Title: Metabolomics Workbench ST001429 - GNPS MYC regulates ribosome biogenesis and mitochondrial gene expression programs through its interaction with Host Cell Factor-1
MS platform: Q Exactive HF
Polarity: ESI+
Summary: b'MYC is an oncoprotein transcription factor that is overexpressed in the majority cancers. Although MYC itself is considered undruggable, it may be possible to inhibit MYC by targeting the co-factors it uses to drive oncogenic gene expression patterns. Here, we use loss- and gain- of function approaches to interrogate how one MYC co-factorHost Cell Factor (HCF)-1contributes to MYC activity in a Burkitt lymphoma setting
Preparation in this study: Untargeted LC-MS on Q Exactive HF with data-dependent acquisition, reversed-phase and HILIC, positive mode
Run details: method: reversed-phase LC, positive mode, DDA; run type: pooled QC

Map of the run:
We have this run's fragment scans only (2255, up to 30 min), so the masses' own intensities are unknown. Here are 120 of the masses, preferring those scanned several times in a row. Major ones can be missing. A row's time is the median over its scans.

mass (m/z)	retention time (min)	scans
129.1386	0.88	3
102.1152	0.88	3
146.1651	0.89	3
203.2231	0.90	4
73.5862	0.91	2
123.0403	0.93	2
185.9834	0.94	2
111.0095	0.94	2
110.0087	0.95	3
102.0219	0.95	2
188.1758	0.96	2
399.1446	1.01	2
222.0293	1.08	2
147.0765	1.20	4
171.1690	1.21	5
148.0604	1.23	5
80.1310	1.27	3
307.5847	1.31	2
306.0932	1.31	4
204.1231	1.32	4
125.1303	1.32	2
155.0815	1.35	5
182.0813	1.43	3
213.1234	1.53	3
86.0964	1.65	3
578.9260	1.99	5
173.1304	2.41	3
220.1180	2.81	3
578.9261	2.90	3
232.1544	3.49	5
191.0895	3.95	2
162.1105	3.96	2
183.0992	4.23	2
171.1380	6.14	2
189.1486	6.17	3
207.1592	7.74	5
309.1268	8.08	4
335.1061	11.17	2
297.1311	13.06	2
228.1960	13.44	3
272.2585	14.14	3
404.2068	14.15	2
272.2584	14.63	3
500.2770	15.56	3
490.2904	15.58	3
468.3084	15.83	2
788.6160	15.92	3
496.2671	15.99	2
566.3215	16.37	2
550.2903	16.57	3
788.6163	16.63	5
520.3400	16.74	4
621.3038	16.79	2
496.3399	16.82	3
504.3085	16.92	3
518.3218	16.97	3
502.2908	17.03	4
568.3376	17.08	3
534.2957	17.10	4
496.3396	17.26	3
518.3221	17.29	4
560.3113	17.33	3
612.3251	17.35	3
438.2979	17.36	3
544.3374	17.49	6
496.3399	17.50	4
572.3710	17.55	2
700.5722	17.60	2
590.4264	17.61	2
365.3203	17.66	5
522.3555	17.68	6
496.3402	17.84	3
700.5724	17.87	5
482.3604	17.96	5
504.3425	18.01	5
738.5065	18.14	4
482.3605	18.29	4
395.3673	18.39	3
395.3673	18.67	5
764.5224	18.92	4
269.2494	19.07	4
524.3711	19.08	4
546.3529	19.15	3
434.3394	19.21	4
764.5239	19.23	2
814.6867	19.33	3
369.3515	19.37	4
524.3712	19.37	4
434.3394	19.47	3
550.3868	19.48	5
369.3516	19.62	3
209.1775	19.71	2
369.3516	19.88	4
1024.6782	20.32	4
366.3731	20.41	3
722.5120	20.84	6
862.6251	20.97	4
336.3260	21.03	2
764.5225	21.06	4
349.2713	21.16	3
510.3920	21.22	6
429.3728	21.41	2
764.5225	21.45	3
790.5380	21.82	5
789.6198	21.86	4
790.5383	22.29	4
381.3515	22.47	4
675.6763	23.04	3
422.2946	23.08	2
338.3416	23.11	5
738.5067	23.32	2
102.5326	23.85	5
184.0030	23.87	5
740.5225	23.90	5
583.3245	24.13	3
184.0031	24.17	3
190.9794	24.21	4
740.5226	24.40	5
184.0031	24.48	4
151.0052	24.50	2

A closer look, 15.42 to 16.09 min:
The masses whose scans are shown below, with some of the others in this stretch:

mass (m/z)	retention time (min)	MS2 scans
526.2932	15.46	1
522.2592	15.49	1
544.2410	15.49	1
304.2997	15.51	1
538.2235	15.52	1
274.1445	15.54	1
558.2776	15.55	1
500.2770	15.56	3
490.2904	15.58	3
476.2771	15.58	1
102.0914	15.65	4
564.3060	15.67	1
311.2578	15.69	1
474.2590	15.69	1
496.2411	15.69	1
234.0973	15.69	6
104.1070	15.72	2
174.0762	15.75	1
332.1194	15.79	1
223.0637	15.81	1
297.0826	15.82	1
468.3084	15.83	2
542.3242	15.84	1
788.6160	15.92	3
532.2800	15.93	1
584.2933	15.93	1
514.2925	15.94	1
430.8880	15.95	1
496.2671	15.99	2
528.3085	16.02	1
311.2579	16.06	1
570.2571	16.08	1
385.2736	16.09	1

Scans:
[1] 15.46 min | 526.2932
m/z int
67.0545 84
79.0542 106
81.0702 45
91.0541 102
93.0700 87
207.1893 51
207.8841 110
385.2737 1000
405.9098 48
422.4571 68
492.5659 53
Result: LPE 22:6, C27H44NO7P, [M+H]+; lysophosphatidylethanolamine by its class-specific fragments. The chain is known only by its carbons and double bonds.
Peak formulas, by exact mass: 67.0545 C5H7+ | 79.0542 C6H7+ | 81.0702 C6H9+ | 91.0541 C7H7+ | 93.0700 C7H9+ | 385.2737 C25H37O3+

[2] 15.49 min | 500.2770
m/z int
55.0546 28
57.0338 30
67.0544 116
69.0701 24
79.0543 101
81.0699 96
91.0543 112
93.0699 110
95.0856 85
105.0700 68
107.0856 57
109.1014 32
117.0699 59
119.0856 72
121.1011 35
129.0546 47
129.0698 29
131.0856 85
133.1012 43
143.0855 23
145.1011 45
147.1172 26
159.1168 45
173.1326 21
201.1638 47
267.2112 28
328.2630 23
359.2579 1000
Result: [M+H]+ of LPE 20:5, C25H42NO7P (rule-based lipid annotation). The chain is known only by its carbons and double bonds.
Peak formulas, by exact mass: 67.0544 C5H7+ | 79.0543 C6H7+ | 81.0699 C6H9+ | 91.0543 C7H7+ | 93.0699 C7H9+ | 95.0856 C7H11+ | 105.0700 C8H9+ | 107.0856 C8H11+ | 117.0699 C9H9+ | 119.0856 C9H11+ | 129.0546 C6H9O3+ | 131.0856 C10H11+ | 133.1012 C10H13+ | 145.1011 C11H13+ | 159.1168 C12H15+ | 201.1638 C15H21+ | 359.2579 C23H35O3+

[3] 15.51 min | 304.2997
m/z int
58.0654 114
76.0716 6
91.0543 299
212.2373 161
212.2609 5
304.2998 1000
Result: Benzododecinium, CCCCCCCCCCCC[N+](C)(C)Cc1ccccc1 or a close isomer (C21H38N, [M]+).
Peak formulas, by exact mass: 58.0654 C3H8N+ | 91.0543 C7H7+ | 212.2373 C14H30N+ (C7H8 lost) | 304.2998 C21H38N+ (precursor)

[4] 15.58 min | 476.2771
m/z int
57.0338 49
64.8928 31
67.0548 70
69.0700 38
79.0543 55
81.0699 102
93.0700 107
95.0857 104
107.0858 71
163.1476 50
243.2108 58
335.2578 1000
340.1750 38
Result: LPE 18:3, C23H42NO7P, [M+H]+; lysophosphatidylethanolamine by its class-specific fragments. The chain is known only by its carbons and double bonds.
Peak formulas, by exact mass: 57.0338 C3H5O+ | 67.0548 C5H7+ | 79.0543 C6H7+ | 81.0699 C6H9+ | 93.0700 C7H9+ | 95.0857 C7H11+ | 107.0858 C8H11+ | 163.1476 C12H19+ | 243.2108 C18H27+ | 335.2578 C21H35O3+

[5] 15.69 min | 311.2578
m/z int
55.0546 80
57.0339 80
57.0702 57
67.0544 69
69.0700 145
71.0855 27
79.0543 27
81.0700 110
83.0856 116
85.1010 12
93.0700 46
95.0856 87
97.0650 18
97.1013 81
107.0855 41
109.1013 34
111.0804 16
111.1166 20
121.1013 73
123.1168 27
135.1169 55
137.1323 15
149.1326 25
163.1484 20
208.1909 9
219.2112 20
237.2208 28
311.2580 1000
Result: Ion formula C19H35O3+; adduct and structure open. Likely class: Glycerolipids.
Peak formulas, by exact mass: 55.0546 C4H7+ | 57.0339 C3H5O+ | 57.0702 C4H9+ | 67.0544 C5H7+ | 69.0700 C5H9+ | 71.0855 C5H11+ | 79.0543 C6H7+ | 81.0700 C6H9+ | 83.0856 C6H11+ | 85.1010 C6H13+ | 93.0700 C7H9+ | 95.0856 C7H11+ | 97.0650 C6H9O+ | 97.1013 C7H13+ | 107.0855 C8H11+ | 109.1013 C8H13+ | 111.0804 C7H11O+ | 111.1166 C8H15+ | 121.1013 C9H13+ | 123.1168 C9H15+ | 135.1169 C10H15+ | 137.1323 C10H17+ | 149.1326 C11H17+ | 163.1484 C12H19+ | 219.2112 C16H27+ (C3H8O3 lost) | 237.2208 C16H29O+ (C3H6O2 lost) | 311.2580 C19H35O3+ (precursor)

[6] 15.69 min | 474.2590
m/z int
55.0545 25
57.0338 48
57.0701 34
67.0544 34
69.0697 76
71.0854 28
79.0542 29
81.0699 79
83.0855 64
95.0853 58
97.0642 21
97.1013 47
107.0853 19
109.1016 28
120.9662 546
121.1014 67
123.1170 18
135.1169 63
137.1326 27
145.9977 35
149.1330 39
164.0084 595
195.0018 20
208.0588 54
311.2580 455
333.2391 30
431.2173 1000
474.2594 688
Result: Ion C21H42NNaO7P+, likely [M+Na]+ of C21H42NO7P; structure open.
Peak formulas, by exact mass: 57.0338 C3H5O+ | 69.0697 C5H9+ | 81.0699 C6H9+ | 83.0855 C6H11+ | 95.0853 C7H11+ | 97.1013 C7H13+ | 121.1014 C9H13+ | 135.1169 C10H15+ | 164.0084 C2H8NNaO4P+ | 311.2580 C19H35O3+ | 431.2173 C19H37NaO7P+ (C2H5N lost) | 474.2594 C21H42NNaO7P+ (precursor)

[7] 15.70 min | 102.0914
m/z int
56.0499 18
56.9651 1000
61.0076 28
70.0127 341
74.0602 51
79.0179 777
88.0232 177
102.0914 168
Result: Tentative composition C5H12NO+. Possibly formed in the source. Some main peaks are unassigned, so the spectrum may be mixed.

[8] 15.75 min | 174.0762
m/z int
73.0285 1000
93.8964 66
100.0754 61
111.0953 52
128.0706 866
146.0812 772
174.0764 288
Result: Ion formula C7H12NO4+; adduct and structure open.
Peak formulas, by exact mass: 73.0285 C3H5O2+ | 100.0754 C5H10NO+ (C2H2O3 lost) | 128.0706 C6H10NO2+ (CH2O2 lost) | 146.0812 C6H12NO3+ (CO lost) | 174.0764 C7H12NO4+ (precursor)

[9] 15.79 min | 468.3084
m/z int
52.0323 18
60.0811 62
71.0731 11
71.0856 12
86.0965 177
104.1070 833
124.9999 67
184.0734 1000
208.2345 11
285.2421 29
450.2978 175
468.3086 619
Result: [M+H]+ of LPC 14:0, C22H46NO7P (rule-based lipid annotation).
Peak formulas, by exact mass: 60.0811 C3H10N+ | 86.0965 C5H12N+ | 104.1070 C5H14NO+ | 124.9999 C2H6O4P+ | 184.0734 C5H15NO4P+ | 450.2978 C22H45NO6P+ (H2O lost) | 468.3086 C22H47NO7P+ (precursor)

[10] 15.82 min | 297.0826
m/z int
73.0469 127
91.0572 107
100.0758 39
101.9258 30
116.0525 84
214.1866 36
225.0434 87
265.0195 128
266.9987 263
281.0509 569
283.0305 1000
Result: Probably not a sample metabolite as such: iron adduct ion, FeC10H25O4S+.

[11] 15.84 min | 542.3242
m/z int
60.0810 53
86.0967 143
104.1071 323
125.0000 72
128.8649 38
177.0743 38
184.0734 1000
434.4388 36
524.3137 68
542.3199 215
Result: Lipid: LPC 20:5 (C28H48NO7P, [M+H]+). Double-bond position and branching are not determined.
Peak formulas, by exact mass: 60.0810 C3H10N+ | 86.0967 C5H12N+ | 104.1071 C5H14NO+ | 125.0000 C2H6O4P+ | 184.0734 C5H15NO4P+ | 524.3137 C28H47NO6P+ (H2O lost) | 542.3199 C28H49NO7P+ (precursor)

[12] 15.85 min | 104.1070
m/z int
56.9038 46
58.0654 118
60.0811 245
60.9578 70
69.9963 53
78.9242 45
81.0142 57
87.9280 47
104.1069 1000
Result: Ion formula C5H14NO+; adduct and structure open. Likely class: Organonitrogen compounds. A better scan would help confirm this.
Peak formulas, by exact mass: 58.0654 C3H8N+ (C2H6O lost) | 60.0811 C3H10N+ (C2H4O lost) | 104.1069 C5H14NO+ (precursor)

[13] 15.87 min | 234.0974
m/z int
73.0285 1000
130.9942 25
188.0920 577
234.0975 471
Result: Ion C9H16NO6+, likely [M+H]+ of C9H15NO6; structure open.
Peak formulas, by exact mass: 73.0285 C3H5O2+ | 188.0920 C8H14NO4+ (CH2O2 lost) | 234.0975 C9H16NO6+ (precursor)

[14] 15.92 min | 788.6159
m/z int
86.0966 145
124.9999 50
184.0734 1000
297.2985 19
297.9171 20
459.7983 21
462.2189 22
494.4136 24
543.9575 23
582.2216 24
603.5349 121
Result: PC 36:1, C44H86NO8P, [M+H]+; phosphatidylcholine by its class-specific fragments.
Peak formulas, by exact mass: 86.0966 C5H12N+ | 124.9999 C2H6O4P+ | 184.0734 C5H15NO4P+ | 603.5349 C39H71O4+

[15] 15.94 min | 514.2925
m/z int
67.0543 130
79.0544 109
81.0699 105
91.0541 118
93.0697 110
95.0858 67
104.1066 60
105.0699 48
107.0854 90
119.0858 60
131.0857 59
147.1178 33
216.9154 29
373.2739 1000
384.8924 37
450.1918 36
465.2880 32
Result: LPE 21:5, C26H44NO7P, [M+H]+; lysophosphatidylethanolamine by its class-specific fragments. Double-bond position and branching are not determined.
Peak formulas, by exact mass: 67.0543 C5H7+ | 79.0544 C6H7+ | 81.0699 C6H9+ | 91.0541 C7H7+ | 93.0697 C7H9+ | 95.0858 C7H11+ | 105.0699 C8H9+ | 107.0854 C8H11+ | 119.0858 C9H11+ | 131.0857 C10H11+ | 373.2739 C24H37O3+

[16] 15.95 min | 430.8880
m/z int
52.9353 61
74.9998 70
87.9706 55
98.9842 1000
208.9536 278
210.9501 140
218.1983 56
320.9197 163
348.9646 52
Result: Likely inorganic or metal-containing ion.

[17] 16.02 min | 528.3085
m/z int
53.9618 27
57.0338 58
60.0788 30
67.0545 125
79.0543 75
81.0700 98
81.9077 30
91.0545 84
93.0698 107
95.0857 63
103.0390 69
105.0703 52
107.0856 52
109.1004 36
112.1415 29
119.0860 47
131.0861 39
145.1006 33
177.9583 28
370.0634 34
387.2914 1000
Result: [M+H]+ of LPE 22:5, C27H46NO7P (rule-based lipid annotation).
Peak formulas, by exact mass: 57.0338 C3H5O+ | 67.0545 C5H7+ | 79.0543 C6H7+ | 81.0700 C6H9+ | 91.0545 C7H7+ | 93.0698 C7H9+ | 95.0857 C7H11+ | 103.0390 C4H7O3+ | 105.0703 C8H9+ | 107.0856 C8H11+ | 119.0860 C9H11+

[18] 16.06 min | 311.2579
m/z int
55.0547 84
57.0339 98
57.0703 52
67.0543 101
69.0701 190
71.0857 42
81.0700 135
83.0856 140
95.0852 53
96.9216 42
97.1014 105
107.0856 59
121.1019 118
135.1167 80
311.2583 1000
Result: Ion formula C19H35O3+; adduct and structure open. Likely class: Glycerolipids.
Peak formulas, by exact mass: 55.0547 C4H7+ | 57.0339 C3H5O+ | 57.0703 C4H9+ | 67.0543 C5H7+ | 69.0701 C5H9+ | 71.0857 C5H11+ | 81.0700 C6H9+ | 83.0856 C6H11+ | 95.0852 C7H11+ | 97.1014 C7H13+ | 107.0856 C8H11+ | 121.1019 C9H13+ | 135.1167 C10H15+ | 311.2583 C19H35O3+ (precursor)

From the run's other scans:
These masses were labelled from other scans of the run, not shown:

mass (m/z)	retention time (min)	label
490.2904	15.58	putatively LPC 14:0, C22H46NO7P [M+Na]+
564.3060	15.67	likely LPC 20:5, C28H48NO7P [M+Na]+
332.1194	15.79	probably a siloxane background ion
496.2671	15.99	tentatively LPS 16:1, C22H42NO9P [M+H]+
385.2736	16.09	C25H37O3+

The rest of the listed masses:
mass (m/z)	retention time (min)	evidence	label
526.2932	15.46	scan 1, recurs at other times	LPE 22:6, C27H44NO7P [M+H]+ (perhaps background, or a peak's tail)
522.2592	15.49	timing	probably [M+Na]+ of the molecule that gives 500.2770 (LPE 20:5)
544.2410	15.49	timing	probably [M+2Na-H]+ of the molecule that gives 500.2770 (LPE 20:5)
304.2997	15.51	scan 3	Benzododecinium or an isomer, C21H38N [M]+, usually a lab contaminant
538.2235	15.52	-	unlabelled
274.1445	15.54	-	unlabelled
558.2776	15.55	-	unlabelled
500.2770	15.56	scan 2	LPE 20:5, C25H42NO7P [M+H]+
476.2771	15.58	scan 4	LPE 18:3, C23H42NO7P [M+H]+
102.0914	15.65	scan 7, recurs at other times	tentatively C5H12NO+ (the spectrum may be mixed) (perhaps background, or a peak's tail)
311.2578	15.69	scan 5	C19H35O3+
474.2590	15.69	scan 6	probably C21H42NO7P [M+Na]+
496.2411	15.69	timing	probably [M+2Na-H]+ of the molecule that gives 474.2590 (C21H42NO7P)
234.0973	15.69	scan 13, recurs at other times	probably C9H15NO6 [M+H]+ (perhaps background, or a peak's tail)
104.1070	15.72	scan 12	probably C5H14NO+
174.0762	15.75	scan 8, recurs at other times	C7H12NO4+ (perhaps background, or a peak's tail)
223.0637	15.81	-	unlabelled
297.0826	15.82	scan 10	probably an iron adduct ion
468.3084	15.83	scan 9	LPC 14:0, C22H46NO7P [M+H]+
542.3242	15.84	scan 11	LPC 20:5, C28H48NO7P [M+H]+
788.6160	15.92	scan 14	PC 36:1, C44H86NO8P [M+H]+
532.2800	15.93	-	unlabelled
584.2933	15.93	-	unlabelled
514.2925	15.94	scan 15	LPE 21:5, C26H44NO7P [M+H]+
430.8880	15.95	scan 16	probably an inorganic or metal-containing ion
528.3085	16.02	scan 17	LPE 22:5, C27H46NO7P [M+H]+
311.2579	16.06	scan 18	C19H35O3+
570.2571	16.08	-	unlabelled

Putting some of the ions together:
- At 15.56 min, 3 masses probably come from one molecule, LPE 20:5 (C25H42NO7P): 500.2770 [M+H]+, 522.2592 [M+Na]+ and 544.2410 [M+2Na-H]+.
- At 15.69 min, 2 masses probably come from one molecule, C21H42NO7P: 474.2590 [M+Na]+ and 496.2411 [M+2Na-H]+.